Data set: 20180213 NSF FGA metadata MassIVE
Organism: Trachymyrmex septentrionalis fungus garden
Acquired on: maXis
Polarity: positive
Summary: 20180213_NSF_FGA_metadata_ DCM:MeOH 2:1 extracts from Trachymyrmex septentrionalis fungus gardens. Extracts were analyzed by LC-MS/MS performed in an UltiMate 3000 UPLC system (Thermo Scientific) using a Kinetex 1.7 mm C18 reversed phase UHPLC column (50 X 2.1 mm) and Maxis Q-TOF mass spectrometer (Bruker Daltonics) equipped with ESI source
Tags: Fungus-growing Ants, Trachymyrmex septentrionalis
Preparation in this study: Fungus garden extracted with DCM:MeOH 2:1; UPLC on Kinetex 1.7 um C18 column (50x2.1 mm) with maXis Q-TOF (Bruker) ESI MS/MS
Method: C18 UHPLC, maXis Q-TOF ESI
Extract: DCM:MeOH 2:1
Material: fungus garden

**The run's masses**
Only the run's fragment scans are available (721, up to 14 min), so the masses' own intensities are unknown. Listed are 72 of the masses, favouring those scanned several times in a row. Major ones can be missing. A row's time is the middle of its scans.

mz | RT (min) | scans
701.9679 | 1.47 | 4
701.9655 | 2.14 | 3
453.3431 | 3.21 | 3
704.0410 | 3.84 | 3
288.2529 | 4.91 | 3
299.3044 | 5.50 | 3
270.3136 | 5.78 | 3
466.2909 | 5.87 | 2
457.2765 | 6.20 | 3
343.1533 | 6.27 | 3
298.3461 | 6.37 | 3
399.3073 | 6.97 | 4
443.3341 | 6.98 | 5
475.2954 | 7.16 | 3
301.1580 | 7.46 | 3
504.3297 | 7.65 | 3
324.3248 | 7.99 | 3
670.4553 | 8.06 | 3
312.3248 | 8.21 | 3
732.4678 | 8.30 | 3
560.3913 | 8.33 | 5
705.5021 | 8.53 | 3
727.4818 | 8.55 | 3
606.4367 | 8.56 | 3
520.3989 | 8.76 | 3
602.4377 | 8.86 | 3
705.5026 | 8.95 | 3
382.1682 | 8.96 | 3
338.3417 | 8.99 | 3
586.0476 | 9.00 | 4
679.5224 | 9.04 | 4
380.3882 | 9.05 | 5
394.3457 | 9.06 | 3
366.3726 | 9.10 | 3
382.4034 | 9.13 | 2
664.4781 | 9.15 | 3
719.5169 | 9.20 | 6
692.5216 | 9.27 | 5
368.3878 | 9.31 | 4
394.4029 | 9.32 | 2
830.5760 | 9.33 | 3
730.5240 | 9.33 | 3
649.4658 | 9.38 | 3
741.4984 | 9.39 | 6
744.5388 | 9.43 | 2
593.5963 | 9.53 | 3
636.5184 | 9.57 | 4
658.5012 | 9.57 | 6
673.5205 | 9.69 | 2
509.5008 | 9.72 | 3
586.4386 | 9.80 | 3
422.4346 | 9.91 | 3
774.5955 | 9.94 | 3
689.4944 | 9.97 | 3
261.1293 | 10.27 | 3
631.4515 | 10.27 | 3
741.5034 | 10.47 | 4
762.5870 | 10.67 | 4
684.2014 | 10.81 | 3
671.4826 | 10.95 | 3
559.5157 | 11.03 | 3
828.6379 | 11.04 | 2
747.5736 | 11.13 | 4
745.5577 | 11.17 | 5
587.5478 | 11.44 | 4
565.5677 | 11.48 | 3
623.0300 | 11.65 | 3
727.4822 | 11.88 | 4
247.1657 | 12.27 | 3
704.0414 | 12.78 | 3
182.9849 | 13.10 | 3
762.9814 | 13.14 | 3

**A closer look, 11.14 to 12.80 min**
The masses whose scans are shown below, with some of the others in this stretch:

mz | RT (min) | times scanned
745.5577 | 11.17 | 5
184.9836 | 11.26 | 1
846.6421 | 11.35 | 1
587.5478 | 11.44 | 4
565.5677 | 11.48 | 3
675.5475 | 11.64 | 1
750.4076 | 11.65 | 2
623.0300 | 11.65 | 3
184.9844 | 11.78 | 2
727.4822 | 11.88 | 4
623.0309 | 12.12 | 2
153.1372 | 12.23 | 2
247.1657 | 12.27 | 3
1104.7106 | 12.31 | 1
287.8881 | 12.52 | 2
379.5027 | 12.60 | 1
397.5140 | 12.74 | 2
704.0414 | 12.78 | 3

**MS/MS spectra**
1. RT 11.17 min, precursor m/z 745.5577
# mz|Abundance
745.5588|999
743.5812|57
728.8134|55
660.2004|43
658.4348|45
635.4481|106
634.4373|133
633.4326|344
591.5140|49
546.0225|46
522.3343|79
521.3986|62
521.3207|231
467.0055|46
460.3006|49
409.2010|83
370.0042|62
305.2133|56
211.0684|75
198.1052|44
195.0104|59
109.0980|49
Tentative composition C45H77O8+. A better scan would help confirm this.

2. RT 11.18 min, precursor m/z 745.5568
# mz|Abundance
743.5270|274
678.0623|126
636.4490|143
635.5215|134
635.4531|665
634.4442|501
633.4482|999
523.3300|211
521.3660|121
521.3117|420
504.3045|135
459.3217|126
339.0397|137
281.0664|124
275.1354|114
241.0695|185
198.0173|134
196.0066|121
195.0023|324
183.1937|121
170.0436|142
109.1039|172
Tentative composition C45H77O8+. A better scan would help confirm this.

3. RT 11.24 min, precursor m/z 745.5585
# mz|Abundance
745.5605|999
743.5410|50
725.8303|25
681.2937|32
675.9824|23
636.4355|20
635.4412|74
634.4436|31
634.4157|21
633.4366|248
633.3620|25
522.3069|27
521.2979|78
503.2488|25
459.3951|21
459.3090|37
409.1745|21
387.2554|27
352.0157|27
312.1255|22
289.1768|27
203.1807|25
Tentative composition C45H77O8+. A better scan would help confirm this.
Fragment ions: 203.1807 C15H23+; 289.1768 C18H25O3+; 387.2554 C24H35O4+; 459.3090 C28H43O5+; 633.4366 C37H61O8+; 745.5605 C45H77O8+ (precursor)

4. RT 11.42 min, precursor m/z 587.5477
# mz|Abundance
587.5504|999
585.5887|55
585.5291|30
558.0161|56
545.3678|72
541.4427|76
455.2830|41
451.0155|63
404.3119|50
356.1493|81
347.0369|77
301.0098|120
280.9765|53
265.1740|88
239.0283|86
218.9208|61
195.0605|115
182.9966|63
The ion is C36H72N2NaO2+. Another ion of the same compound would help confirm this.

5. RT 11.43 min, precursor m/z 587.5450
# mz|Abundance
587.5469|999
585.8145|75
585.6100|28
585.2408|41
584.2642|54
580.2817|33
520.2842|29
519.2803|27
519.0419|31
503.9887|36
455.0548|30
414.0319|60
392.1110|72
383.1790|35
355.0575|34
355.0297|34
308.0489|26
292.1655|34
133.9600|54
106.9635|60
The ion is C36H72N2NaO2+. Another ion of the same compound would help confirm this.

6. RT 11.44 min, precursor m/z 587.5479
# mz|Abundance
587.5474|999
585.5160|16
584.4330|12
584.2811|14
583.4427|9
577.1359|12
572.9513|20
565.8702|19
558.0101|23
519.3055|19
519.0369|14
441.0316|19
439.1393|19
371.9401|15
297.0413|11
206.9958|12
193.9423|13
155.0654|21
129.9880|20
The ion is C36H72N2NaO2+. Another ion of the same compound would help confirm this.

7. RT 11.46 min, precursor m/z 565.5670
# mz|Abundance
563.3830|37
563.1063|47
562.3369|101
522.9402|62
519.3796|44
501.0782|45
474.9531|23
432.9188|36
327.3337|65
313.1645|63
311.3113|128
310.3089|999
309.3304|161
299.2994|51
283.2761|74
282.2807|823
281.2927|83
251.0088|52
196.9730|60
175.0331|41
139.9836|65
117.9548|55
[M+H]+ of C36H72N2O2; probably N-[2-(hexadecanoylamino)ethyl]octadecanamide, CCCCCCCCCCCCCCCCCC(=O)NCCNC(=O)CCCCCCCCCCCCCCC or a near isomer. A better scan would help confirm this.
Fragment ions: 281.2927 C18H37N2+; 282.2807 C18H36NO+; 283.2761 C17H35N2O+; 310.3089 C20H40NO+; 327.3337 C20H43N2O+

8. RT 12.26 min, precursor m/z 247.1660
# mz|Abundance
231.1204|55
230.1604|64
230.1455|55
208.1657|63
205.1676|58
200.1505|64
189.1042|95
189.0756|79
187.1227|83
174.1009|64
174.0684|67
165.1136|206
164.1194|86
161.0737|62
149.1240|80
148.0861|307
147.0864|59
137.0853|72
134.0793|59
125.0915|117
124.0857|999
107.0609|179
The ion is C12H19N6+.
Fragment ions: 107.0609 C6H7N2+; 124.0857 C6H10N3+; 148.0861 C8H10N3+ (C4H9N3 lost); 165.1136 C8H13N4+ (C4H6N2 lost); 174.1009 C10H12N3+ (C2H7N3 lost)

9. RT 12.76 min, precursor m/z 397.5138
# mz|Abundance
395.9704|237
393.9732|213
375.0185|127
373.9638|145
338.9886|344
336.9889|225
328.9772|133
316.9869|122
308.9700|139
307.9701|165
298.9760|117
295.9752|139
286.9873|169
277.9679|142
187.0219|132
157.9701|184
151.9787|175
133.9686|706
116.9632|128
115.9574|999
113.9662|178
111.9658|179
Reads as inorganic or metal-containing ion. A better scan would help confirm this.

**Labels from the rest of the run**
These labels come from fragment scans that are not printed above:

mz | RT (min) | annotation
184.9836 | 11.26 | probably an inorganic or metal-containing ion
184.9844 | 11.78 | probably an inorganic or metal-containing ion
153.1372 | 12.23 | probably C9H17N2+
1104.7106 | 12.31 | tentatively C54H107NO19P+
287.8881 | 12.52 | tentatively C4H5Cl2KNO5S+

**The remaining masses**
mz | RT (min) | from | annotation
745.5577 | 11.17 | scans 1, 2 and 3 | tentatively C45H77O8+
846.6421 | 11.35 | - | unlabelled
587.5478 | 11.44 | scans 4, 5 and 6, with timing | probably [M+Na]+ of the molecule that gives 565.5677 (likely N-[2-(hexadecanoylamino)ethyl]octadecanamide or an isomer), usually a lab contaminant
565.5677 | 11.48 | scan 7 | likely N-[2-(hexadecanoylamino)ethyl]octadecanamide or an isomer, C36H72N2O2 [M+H]+, usually a lab contaminant
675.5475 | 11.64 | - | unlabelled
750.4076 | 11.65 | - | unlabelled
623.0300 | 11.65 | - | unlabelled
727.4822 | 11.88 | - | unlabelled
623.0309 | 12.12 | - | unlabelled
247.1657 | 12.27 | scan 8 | C12H19N6+
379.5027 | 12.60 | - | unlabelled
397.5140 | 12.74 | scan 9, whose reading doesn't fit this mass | unlabelled
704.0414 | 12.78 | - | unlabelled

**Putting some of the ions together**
- At 11.48 min, 2 masses probably come from one molecule, likely N-[2-(hexadecanoylamino)ethyl]octadecanamide or an isomer (C36H72N2O2), usually a lab contaminant: 565.5677 [M+H]+ and 587.5478 [M+Na]+.